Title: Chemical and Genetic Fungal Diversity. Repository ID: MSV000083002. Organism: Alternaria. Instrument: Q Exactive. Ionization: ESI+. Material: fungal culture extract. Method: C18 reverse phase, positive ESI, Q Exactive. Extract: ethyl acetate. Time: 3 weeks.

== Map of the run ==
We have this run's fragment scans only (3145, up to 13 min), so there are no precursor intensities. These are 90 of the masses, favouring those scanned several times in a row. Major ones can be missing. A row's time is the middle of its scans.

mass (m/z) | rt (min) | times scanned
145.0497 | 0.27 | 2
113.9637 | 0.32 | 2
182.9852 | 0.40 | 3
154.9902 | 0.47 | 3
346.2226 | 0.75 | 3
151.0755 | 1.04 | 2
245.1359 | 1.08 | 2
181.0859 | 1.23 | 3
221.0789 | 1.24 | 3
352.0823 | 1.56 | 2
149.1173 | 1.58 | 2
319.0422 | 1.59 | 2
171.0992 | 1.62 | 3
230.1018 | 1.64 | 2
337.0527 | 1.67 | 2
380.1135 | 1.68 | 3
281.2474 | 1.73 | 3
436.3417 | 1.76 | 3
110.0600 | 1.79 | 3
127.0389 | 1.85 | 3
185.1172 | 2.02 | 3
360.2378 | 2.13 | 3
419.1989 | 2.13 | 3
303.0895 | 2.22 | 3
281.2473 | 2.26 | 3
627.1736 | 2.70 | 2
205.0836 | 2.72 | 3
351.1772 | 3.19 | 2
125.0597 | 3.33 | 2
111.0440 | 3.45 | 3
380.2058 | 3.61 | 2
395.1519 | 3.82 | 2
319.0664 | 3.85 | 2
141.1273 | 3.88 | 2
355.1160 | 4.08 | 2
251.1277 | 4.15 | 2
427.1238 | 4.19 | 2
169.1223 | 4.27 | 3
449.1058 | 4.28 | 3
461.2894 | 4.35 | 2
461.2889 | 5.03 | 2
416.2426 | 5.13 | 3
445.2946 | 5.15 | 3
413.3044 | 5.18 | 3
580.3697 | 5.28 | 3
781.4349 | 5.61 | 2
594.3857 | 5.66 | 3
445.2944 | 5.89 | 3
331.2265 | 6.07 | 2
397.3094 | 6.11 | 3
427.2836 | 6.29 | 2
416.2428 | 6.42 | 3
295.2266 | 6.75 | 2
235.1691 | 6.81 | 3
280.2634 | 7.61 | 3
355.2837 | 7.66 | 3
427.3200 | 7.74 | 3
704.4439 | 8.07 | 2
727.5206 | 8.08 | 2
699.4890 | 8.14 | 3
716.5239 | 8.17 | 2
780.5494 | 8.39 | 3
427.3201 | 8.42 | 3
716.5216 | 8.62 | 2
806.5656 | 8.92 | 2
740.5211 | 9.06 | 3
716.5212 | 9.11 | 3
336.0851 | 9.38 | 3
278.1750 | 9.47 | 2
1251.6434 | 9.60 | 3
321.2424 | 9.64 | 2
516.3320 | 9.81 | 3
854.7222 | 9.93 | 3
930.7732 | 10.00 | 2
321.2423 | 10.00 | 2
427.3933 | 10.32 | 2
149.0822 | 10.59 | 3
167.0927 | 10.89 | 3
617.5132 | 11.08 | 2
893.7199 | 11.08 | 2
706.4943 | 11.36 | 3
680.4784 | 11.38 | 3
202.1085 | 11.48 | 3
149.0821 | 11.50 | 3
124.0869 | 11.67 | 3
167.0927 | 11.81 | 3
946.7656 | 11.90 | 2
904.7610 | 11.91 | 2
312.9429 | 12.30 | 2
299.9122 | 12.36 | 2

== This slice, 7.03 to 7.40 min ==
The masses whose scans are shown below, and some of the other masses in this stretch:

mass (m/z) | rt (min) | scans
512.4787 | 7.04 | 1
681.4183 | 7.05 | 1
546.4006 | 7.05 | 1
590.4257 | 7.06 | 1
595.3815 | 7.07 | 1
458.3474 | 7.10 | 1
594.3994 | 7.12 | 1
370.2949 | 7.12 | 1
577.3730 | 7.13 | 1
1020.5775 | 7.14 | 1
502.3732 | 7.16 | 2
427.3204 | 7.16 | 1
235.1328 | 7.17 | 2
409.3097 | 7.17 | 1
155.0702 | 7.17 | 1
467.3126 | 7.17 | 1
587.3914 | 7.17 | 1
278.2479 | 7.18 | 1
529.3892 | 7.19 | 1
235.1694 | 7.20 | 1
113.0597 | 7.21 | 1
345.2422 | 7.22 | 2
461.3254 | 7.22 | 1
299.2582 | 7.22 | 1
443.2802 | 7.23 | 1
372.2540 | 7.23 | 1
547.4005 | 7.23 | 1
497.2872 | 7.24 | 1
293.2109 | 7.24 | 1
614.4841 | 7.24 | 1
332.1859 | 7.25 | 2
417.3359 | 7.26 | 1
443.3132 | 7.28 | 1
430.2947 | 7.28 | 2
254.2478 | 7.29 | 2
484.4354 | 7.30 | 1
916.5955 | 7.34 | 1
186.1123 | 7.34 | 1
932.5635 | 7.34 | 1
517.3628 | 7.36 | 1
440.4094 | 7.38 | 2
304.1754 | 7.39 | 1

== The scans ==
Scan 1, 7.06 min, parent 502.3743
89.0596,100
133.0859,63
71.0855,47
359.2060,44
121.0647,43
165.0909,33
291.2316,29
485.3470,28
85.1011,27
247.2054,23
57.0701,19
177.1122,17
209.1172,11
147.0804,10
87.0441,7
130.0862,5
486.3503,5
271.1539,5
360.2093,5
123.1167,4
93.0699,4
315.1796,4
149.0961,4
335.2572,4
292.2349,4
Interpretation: C27H52NO7+; most likely C27H48O7 as [M+NH4]+. No structure assigned. Estimated probability 0.98. Likely class: Benzene and substituted derivatives.
Assigned peaks: 57.0701 C4H9+; 71.0855 C5H11+; 85.1011 C6H13+; 87.0441 C4H7O2+; 121.0647 C8H9O+; 123.1167 C9H15+; 147.0804 C10H11O+; 165.0909 C10H13O2+; 209.1172 C12H17O3+; 247.2054 C17H27O+; 271.1539 C14H23O5+; 359.2060 C18H31O7+; 485.3470 C27H49O7+ loss of NH3
Possible structures for C27H48O7 [M+NH4]+ (probability): CCCCCCC(C)(C)c1ccc(OCCOCCOCCOCCOCCOCCO)cc1: 21%; CCCCCCCCCc1ccc(OCCOCCOCCOCCOCCOCCO)cc1: 14%; something else: 65%

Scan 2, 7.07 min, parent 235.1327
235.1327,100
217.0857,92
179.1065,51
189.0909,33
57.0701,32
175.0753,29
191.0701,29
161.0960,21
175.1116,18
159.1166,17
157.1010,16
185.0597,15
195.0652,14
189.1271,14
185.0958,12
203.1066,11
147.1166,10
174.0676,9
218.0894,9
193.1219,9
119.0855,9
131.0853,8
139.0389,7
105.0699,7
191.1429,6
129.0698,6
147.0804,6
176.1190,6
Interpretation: Ion formula C14H19O3+; adduct and structure open. Estimated probability 1.00.
Assigned peaks: 57.0701 C4H9+; 105.0699 C8H9+; 119.0855 C9H11+; 129.0698 C10H9+; 131.0853 C10H11+; 139.0389 C7H7O3+ loss of C7H12; 147.0804 C10H11O+ loss of C4H8O2; 147.1166 C11H15+ loss of C3H4O3; 157.1010 C12H13+ loss of C2H6O3; 159.1166 C12H15+ loss of C2H4O3; 161.0960 C11H13O+ loss of C3H6O2; 175.0753 C11H11O2+ loss of C3H8O; 175.1116 C12H15O+ loss of C2H4O2; 179.1065 C11H15O2+ loss of C3H4O; 185.0958 C13H13O+; 189.0909 C12H13O2+ loss of C2H6O; 189.1271 C13H17O+ loss of CH2O2; 191.0701 C11H11O3+ loss of C3H8; 191.1429 C13H19O+ loss of CO2; 193.1219 C12H17O2+ loss of C2H2O; 203.1066 C13H15O2+ loss of CH4O; 235.1327 C14H19O3+ precursor

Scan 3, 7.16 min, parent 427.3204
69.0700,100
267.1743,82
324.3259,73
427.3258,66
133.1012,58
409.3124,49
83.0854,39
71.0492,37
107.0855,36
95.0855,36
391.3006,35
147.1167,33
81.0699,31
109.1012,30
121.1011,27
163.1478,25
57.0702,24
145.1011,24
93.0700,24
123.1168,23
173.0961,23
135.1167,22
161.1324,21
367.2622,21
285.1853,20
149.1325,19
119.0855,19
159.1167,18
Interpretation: Precursor loses 2 H2O to 391.3006. Fragments with one fitting formula: 163.1478 C12H19+, 161.1324 C12H17+, 159.1167 C12H15+, 149.1325 C11H17+, 147.1167 C11H15+, 145.1011 C11H13+, 135.1167 C10H15+, 133.1012 C10H13+, 123.1168 C9H15+, 121.1011 C9H13+, 119.0855 C9H11+, 109.1012 C8H13+, 107.0855 C8H11+, 95.0855 C7H11+, 93.0700 C7H9+, 83.0854 C6H11+, 81.0699 C6H9+, 71.0492 C4H7O+, 69.0700 C5H9+, 57.0702 C4H9+.

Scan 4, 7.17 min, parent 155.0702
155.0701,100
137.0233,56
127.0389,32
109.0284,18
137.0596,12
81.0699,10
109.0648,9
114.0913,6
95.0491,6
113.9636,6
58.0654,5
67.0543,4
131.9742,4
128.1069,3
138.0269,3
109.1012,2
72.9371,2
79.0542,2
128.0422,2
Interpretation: C8H11O3+; most likely C8H10O3 as [M+H]+. No structure assigned. Estimated probability 0.77.
Assigned peaks: 67.0543 C5H7+ loss of C3H4O3; 81.0699 C6H9+ loss of C2H2O3; 95.0491 C6H7O+ loss of C2H4O2; 109.0284 C6H5O2+ loss of C2H6O; 109.0648 C7H9O+ loss of CH2O2; 127.0389 C6H7O3+ loss of C2H4; 137.0596 C8H9O2+ loss of H2O; 155.0701 C8H11O3+ precursor

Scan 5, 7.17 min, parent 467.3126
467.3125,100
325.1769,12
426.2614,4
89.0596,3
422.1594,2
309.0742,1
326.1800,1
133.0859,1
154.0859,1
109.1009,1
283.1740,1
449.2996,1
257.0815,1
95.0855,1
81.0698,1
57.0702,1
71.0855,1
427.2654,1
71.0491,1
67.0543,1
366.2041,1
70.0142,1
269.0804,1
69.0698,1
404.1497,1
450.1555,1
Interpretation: Tentatively the lipid LPA 20:0 (C23H47O7P, [M+H]+). A better scan would help confirm this. Estimated probability 0.69.
Assigned peaks: 57.0702 C4H9+; 67.0543 C5H7+; 69.0698 C5H9+; 71.0491 C4H7O+; 71.0855 C5H11+; 81.0698 C6H9+; 89.0596 C4H9O2+; 95.0855 C7H11+; 109.1009 C8H13+; 133.0859 C6H13O3+; 325.1769 C14H30O6P+; 467.3125 C23H48O7P+ precursor

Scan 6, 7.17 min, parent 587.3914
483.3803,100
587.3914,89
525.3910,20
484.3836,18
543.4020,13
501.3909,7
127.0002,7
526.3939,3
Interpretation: Best ion formula, uncertain: C33H56NaO7+. Estimated probability 0.65.
Assigned peaks: 127.0002 C3H4NaO4+; 483.3803 C30H52NaO3+; 501.3909 C30H54NaO4+ loss of C3H2O3; 525.3910 C32H54NaO4+ loss of CH2O3; 543.4020 C32H56NaO5+ loss of CO2; 587.3914 C33H56NaO7+ precursor

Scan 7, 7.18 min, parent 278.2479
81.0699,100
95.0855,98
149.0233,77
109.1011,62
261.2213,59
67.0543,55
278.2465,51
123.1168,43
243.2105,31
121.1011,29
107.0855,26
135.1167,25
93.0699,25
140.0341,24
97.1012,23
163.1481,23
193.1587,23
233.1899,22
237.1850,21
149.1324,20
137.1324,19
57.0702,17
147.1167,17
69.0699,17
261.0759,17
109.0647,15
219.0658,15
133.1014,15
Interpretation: Best ion formula, uncertain: C18H32NO+. Estimated probability 0.88.
Assigned peaks: 57.0702 C4H9+; 67.0543 C5H7+; 69.0699 C5H9+; 81.0699 C6H9+; 93.0699 C7H9+; 95.0855 C7H11+; 97.1012 C7H13+; 107.0855 C8H11+; 109.0647 C7H9O+; 109.1011 C8H13+; 121.1011 C9H13+; 123.1168 C9H15+; 133.1014 C10H13+; 135.1167 C10H15+; 137.1324 C10H17+; 147.1167 C11H15+; 149.1324 C11H17+; 163.1481 C12H19+; 193.1587 C13H21O+ loss of C5H11N; 233.1899 C16H25O+ loss of C2H7N; 243.2105 C18H27+ loss of H2O + NH3; 261.2213 C18H29O+ loss of NH3; 278.2465 C18H32NO+ precursor

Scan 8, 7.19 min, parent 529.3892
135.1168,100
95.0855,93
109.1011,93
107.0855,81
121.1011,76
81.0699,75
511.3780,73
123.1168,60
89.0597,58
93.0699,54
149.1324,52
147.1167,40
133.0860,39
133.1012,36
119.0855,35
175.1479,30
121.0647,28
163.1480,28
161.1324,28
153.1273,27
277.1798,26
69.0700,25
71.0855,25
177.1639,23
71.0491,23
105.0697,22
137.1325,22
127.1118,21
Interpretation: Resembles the [M+H]+ spectrum of Dipterocarpol (CC(C)=CCCC(C)(O)C1CCC2(C)C1CCC1C3(C)CCC(=O)C(C)(C)C3CCC12C, m/z 443.3884); the precursor differs by +C3H2O3. That gives C33H52O5 ([M+H]+). Reads as a malonyl group added. The link is tentative.
Assigned peaks: 69.0700 C5H9+; 71.0491 C4H7O+; 81.0699 C6H9+; 93.0699 C7H9+; 95.0855 C7H11+; 105.0697 C8H9+; 107.0855 C8H11+; 109.1011 C8H13+; 119.0855 C9H11+; 121.1011 C9H13+; 123.1168 C9H15+; 127.1118 C8H15O+; 133.1012 C10H13+; 135.1168 C10H15+; 137.1325 C10H17+; 147.1167 C11H15+; 149.1324 C11H17+; 161.1324 C12H17+; 163.1480 C12H19+; 175.1479 C13H19+; 177.1639 C13H21+; 277.1798 C17H25O3+; 511.3780 C33H51O4+ loss of H2O

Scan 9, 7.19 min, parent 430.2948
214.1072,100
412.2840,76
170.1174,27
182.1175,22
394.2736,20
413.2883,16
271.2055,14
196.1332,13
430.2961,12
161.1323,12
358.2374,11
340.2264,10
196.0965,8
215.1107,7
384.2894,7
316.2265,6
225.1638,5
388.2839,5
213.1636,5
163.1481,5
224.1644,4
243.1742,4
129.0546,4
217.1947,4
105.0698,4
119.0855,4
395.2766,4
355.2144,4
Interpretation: C26H39NO4, [M+H]+, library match (level 2). SMILES CCC(C)c1c(O)c(C(=O)C2C3C(C)CC(C)CC3C=CC2C2(C)OC2C)c(O)n1C.
Assigned peaks: 105.0698 C8H9+; 119.0855 C9H11+; 161.1323 C12H17+; 163.1481 C12H19+; 170.1174 C9H16NO2+ from *c1c(O)c(C(C)CC)n(C)c1O; 182.1175 C10H16NO2+; 196.0965 C10H14NO3+ from *C(=O)c1c(O)c(C(C)CC)n(C)c1O; 196.1332 C11H18NO2+; 213.1636 C16H21+; 214.1072 C10H16NO4+; 217.1947 C16H25+; 224.1644 C13H22NO2+; 225.1638 C17H21+; 243.1742 C17H23O+; 316.2265 C20H30NO2+; 340.2264 C22H30NO2+ loss of C4H10O2; 358.2374 C22H32NO3+ from *C1C=CC2CC(C)CC(C)C2C1C(=O)c1c(O)c(C(C)CC)n(C)c1O; 384.2894 C25H38NO2+ loss of CH2O2; 388.2839 C24H38NO3+ loss of C2H2O; 394.2736 C26H36NO2+ loss of 2 H2O; 412.2840 C26H38NO3+ loss of H2O; 430.2961 C26H40NO4+ precursor

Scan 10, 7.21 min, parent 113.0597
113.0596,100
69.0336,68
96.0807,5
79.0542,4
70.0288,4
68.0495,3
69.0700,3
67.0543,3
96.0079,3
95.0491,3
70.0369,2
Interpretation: Ion formula C6H9O2+; adduct and structure open. Estimated probability 1.00.
Assigned peaks: 67.0543 C5H7+ loss of CH2O2; 69.0336 C4H5O+ loss of C2H4O; 69.0700 C5H9+ loss of CO2; 113.0596 C6H9O2+ precursor
Possible structures for C6H10O3 [M+H-H2O]+ (probability): (Hydroxyethyl)methacrylate, C=C(C)C(=O)OCCO: 39%; something else: 61%

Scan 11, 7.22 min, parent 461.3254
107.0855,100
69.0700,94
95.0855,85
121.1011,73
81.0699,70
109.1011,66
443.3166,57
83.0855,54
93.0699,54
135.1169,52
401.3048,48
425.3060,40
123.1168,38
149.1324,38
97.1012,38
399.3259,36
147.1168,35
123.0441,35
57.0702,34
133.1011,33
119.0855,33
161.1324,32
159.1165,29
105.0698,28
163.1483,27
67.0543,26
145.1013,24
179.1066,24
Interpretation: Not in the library, but it fragments like Ergosterol peroxide (CC(C)C(C)C=CC(C)C1CCC2C1(C)CCC1C23C=CC2(CC(O)CCC12C)OO3) offset by +31.9898 = +O2. Formula C28H44O5, [M+H]+. Reads as two more oxygens. The formula is firmer than the structure.
Assigned peaks: 57.0702 C4H9+; 67.0543 C5H7+; 69.0700 C5H9+; 81.0699 C6H9+; 83.0855 C6H11+; 93.0699 C7H9+; 95.0855 C7H11+; 97.1012 C7H13+; 105.0698 C8H9+; 107.0855 C8H11+; 109.1011 C8H13+; 119.0855 C9H11+; 121.1011 C9H13+; 123.1168 C9H15+; 133.1011 C10H13+; 135.1169 C10H15+; 145.1013 C11H13+; 147.1168 C11H15+; 149.1324 C11H17+; 159.1165 C12H15+; 161.1324 C12H17+; 163.1483 C12H19+; 179.1066 C11H15O2+; 425.3060 C28H41O3+ loss of 2 H2O; 443.3166 C28H43O4+ loss of H2O

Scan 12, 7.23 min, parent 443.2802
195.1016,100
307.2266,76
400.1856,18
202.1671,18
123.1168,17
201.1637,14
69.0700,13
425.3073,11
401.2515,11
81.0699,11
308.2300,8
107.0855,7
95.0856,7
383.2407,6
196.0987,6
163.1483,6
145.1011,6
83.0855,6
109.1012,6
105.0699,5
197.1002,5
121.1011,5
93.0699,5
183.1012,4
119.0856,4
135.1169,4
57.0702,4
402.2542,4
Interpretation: Fragments with one fitting formula: 163.1483 C12H19+, 145.1011 C11H13+, 123.1168 C9H15+, 121.1011 C9H13+, 109.1012 C8H13+, 107.0855 C8H11+, 105.0699 C8H9+, 95.0856 C7H11+, 83.0855 C6H11+, 81.0699 C6H9+, 69.0700 C5H9+.

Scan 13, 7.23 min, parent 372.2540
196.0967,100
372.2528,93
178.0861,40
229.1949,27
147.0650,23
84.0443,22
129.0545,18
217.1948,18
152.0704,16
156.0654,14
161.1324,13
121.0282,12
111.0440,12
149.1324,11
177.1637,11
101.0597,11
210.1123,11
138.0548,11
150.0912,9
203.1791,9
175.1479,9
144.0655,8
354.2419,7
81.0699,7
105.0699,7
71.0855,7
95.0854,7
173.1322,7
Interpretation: C23H34NO3+; most likely C23H33NO3 as [M+H]+. No structure assigned. Estimated probability 0.86.
Assigned peaks: 71.0855 C5H11+; 81.0699 C6H9+; 84.0443 C4H6NO+; 95.0854 C7H11+; 101.0597 C5H9O2+; 105.0699 C8H9+; 111.0440 C6H7O2+; 121.0282 C7H5O2+; 129.0545 C6H9O3+; 138.0548 C7H8NO2+; 144.0655 C6H10NO3+; 149.1324 C11H17+; 150.0912 C9H12NO+; 152.0704 C8H10NO2+; 156.0654 C7H10NO3+; 161.1324 C12H17+; 173.1322 C13H17+; 175.1479 C13H19+; 177.1637 C13H21+; 178.0861 C10H12NO2+; 196.0967 C10H14NO3+; 203.1791 C15H23+; 210.1123 C11H16NO3+; 217.1948 C16H25+; 229.1949 C17H25+; 354.2419 C23H32NO2+ loss of H2O; 372.2528 C23H34NO3+ precursor

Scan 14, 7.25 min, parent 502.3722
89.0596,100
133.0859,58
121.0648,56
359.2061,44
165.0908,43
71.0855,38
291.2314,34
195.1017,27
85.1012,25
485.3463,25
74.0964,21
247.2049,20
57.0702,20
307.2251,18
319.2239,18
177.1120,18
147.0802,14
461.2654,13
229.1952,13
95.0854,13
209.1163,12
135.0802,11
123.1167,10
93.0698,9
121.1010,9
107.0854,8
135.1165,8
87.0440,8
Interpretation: Ion formula C27H52NO7+; adduct and structure open. Estimated probability 1.00.
Assigned peaks: 57.0702 C4H9+; 71.0855 C5H11+; 85.1012 C6H13+; 87.0440 C4H7O2+; 93.0698 C7H9+; 95.0854 C7H11+; 107.0854 C8H11+; 121.0648 C8H9O+; 121.1010 C9H13+; 123.1167 C9H15+; 135.0802 C9H11O+; 135.1165 C10H15+; 147.0802 C10H11O+; 165.0908 C10H13O2+; 195.1017 C11H15O3+; 209.1163 C12H17O3+; 229.1952 C17H25+; 247.2049 C17H27O+; 359.2061 C18H31O7+; 485.3463 C27H49O7+ loss of NH3

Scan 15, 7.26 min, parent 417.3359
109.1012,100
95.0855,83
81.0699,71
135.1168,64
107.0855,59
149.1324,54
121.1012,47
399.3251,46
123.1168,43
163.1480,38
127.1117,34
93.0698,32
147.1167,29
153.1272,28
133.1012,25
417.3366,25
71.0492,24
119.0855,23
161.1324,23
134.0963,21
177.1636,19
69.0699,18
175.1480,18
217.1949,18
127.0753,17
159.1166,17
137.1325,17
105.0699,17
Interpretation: Level 3: related to the [M+H-H2O]+ ion of 24(S)-hydroxycholesterol, CC(C)C(O)CCC(C)C1CCC2C3CC=C4CC(O)CCC4(C)C3CCC12C, with +O2 (+31.9898 Da). Ion formula C27H45O3+. Suggests two more oxygens. The link is tentative.
Assigned peaks: 69.0699 C5H9+; 71.0492 C4H7O+; 81.0699 C6H9+; 93.0698 C7H9+; 95.0855 C7H11+; 105.0699 C8H9+; 107.0855 C8H11+; 109.1012 C8H13+; 119.0855 C9H11+; 121.1012 C9H13+; 123.1168 C9H15+; 127.0753 C7H11O2+; 127.1117 C8H15O+; 133.1012 C10H13+; 135.1168 C10H15+; 137.1325 C10H17+; 147.1167 C11H15+; 149.1324 C11H17+; 159.1166 C12H15+; 161.1324 C12H17+; 163.1480 C12H19+; 175.1480 C13H19+; 177.1636 C13H21+; 217.1949 C16H25+; 399.3251 C27H43O2+ loss of H2O; 417.3366 C27H45O3+ precursor

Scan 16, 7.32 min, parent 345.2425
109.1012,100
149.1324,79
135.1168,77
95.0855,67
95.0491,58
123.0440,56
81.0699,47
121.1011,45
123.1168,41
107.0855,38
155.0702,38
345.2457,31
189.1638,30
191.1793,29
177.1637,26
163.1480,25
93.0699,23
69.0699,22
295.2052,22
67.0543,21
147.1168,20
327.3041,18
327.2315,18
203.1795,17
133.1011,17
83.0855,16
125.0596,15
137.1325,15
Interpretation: Ion formula C22H33O3+; adduct and structure open. Estimated probability 1.00.
Assigned peaks: 67.0543 C5H7+; 69.0699 C5H9+; 81.0699 C6H9+; 83.0855 C6H11+; 93.0699 C7H9+; 95.0491 C6H7O+; 95.0855 C7H11+; 107.0855 C8H11+; 109.1012 C8H13+; 121.1011 C9H13+; 123.0440 C7H7O2+; 123.1168 C9H15+; 125.0596 C7H9O2+; 133.1011 C10H13+; 135.1168 C10H15+; 137.1325 C10H17+; 147.1168 C11H15+; 149.1324 C11H17+; 155.0702 C8H11O3+; 163.1480 C12H19+; 177.1637 C13H21+; 189.1638 C14H21+; 191.1793 C14H23+; 203.1795 C15H23+; 295.2052 C21H27O+; 327.2315 C22H31O2+ loss of H2O; 345.2457 C22H33O3+ precursor

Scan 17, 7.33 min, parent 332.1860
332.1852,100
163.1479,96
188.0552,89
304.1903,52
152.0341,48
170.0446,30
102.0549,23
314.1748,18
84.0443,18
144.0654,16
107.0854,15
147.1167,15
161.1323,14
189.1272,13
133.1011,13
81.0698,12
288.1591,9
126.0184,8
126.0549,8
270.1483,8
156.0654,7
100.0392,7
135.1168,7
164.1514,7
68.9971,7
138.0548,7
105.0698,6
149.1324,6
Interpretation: Ion formula C19H26NO4+; adduct and structure open. Estimated probability 1.00.
Assigned peaks: 68.9971 C3HO2+; 81.0698 C6H9+; 84.0443 C4H6NO+; 100.0392 C4H6NO2+; 102.0549 C4H8NO2+; 105.0698 C8H9+; 107.0854 C8H11+; 126.0184 C5H4NO3+; 126.0549 C6H8NO2+; 133.1011 C10H13+; 135.1168 C10H15+; 138.0548 C7H8NO2+; 144.0654 C6H10NO3+; 147.1167 C11H15+; 149.1324 C11H17+; 152.0341 C7H6NO3+; 156.0654 C7H10NO3+; 161.1323 C12H17+; 163.1479 C12H19+; 170.0446 C7H8NO4+; 189.1272 C13H17O+; 270.1483 C17H20NO2+ loss of C2H6O2; 288.1591 C17H22NO3+ loss of C2H4O; 304.1903 C18H26NO3+ loss of CO; 314.1748 C19H24NO3+ loss of H2O; 332.1852 C19H26NO4+ precursor

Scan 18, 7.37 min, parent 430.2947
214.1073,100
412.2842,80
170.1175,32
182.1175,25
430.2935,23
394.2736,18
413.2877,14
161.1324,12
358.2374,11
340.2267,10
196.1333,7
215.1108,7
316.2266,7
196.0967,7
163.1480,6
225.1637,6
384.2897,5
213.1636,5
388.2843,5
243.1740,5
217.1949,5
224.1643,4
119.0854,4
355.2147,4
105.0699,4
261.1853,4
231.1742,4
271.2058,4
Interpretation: Level 2: C26H39NO4 | [M+H]+ | CCC(C)c1c(O)c(C(=O)C2C3C(C)CC(C)CC3C=CC2C2(C)OC2C)c(O)n1C Regioisomers cannot be ruled out by MS2.
Assigned peaks: 105.0699 C8H9+; 119.0854 C9H11+; 161.1324 C12H17+; 163.1480 C12H19+; 170.1175 C9H16NO2+ from *c1c(O)c(C(C)CC)n(C)c1O; 182.1175 C10H16NO2+; 196.0967 C10H14NO3+ from *C(=O)c1c(O)c(C(C)CC)n(C)c1O; 196.1333 C11H18NO2+; 213.1636 C16H21+; 214.1073 C10H16NO4+; 217.1949 C16H25+; 224.1643 C13H22NO2+; 225.1637 C17H21+; 231.1742 C16H23O+; 243.1740 C17H23O+; 261.1853 C17H25O2+ from *C(=O)C1C2C(C)CC(C)CC2C=CC1C1(C)OC1C; 316.2266 C20H30NO2+; 340.2267 C22H30NO2+ loss of C4H10O2; 358.2374 C22H32NO3+ from *C1C=CC2CC(C)CC(C)C2C1C(=O)c1c(O)c(C(C)CC)n(C)c1O; 384.2897 C25H38NO2+ loss of CH2O2; 388.2843 C24H38NO3+ loss of C2H2O; 394.2736 C26H36NO2+ loss of 2 H2O; 412.2842 C26H38NO3+ loss of H2O; 430.2935 C26H40NO4+ precursor

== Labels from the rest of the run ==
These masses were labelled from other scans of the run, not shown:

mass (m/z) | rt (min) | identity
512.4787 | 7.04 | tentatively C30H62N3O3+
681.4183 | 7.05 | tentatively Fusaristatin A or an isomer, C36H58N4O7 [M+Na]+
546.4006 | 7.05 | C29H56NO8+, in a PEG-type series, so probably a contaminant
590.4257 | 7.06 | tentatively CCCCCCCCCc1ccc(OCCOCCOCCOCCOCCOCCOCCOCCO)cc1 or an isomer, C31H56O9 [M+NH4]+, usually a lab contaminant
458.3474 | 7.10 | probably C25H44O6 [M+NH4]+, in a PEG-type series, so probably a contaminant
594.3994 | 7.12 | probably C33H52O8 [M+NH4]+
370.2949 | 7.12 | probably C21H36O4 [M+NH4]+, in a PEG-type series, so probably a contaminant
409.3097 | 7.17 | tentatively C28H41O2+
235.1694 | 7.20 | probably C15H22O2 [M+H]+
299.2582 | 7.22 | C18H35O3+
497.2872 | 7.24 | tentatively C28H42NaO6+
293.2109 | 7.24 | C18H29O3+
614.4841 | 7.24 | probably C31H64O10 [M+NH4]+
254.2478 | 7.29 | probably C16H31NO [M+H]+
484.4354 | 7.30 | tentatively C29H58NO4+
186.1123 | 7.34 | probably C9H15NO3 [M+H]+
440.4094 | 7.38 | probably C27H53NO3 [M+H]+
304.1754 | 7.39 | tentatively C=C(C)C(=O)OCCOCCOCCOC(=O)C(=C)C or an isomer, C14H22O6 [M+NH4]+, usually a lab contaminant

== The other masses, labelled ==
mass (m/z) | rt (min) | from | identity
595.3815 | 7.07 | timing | probably [M+Na]+ of the molecule that gives 590.4257 (tentatively CCCCCCCCCc1ccc(OCCOCCOCCOCCOCCOCCOCCOCCO)cc1 or an isomer), usually a lab contaminant
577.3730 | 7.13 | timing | probably [M+H]+ of the molecule that gives 594.3994 (C33H52O8)
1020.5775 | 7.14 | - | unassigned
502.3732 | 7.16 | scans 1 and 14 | probably C27H48O7 [M+NH4]+, in a PEG-type series, so probably a contaminant
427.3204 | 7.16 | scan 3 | unassigned
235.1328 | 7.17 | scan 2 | C14H19O3+
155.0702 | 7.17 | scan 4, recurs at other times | probably C8H10O3 [M+H]+ (perhaps background, or a peak's tail)
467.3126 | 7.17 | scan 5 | tentatively LPA 20:0, C23H47O7P [M+H]+
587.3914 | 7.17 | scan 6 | tentatively C33H56NaO7+
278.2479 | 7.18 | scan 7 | tentatively C18H32NO+
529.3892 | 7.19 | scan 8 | probably C33H52O5 [M+H]+
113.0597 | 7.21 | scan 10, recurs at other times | C6H9O2+ (perhaps background, or a peak's tail)
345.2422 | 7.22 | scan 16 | C22H33O3+
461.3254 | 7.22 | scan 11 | probably C28H44O5 [M+H]+
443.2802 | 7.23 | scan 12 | unassigned
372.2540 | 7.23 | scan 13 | probably C23H33NO3 [M+H]+
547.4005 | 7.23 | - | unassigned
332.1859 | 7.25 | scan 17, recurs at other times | C19H26NO4+ (perhaps background, or a peak's tail)
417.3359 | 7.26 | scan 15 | C27H45O3+
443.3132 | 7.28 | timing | probably [M+H-H2O]+ of the molecule that gives 461.3254 (C28H44O5)
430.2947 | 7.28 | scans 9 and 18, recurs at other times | putatively CCC(C)c1c(O)c(C(=O)C2C3C(C)CC(C)CC3C=CC2C2(C)OC2C)c(O)n1C, C26H39NO4 [M+H]+ (perhaps background, or a peak's tail)
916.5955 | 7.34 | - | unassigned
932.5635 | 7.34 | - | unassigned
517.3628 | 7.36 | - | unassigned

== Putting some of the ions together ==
- At 7.06 min, 2 masses probably come from one molecule, tentatively CCCCCCCCCc1ccc(OCCOCCOCCOCCOCCOCCOCCOCCO)cc1 or an isomer (C31H56O9), usually a lab contaminant: 590.4257 [M+NH4]+ and 595.3815 [M+Na]+.
- At 7.12 min, 2 masses probably come from one molecule, C33H52O8: 594.3994 [M+NH4]+ and 577.3730 [M+H]+.
- At 7.22 min, 2 masses probably come from one molecule, C28H44O5: 461.3254 [M+H]+ and 443.3132 [M+H-H2O]+.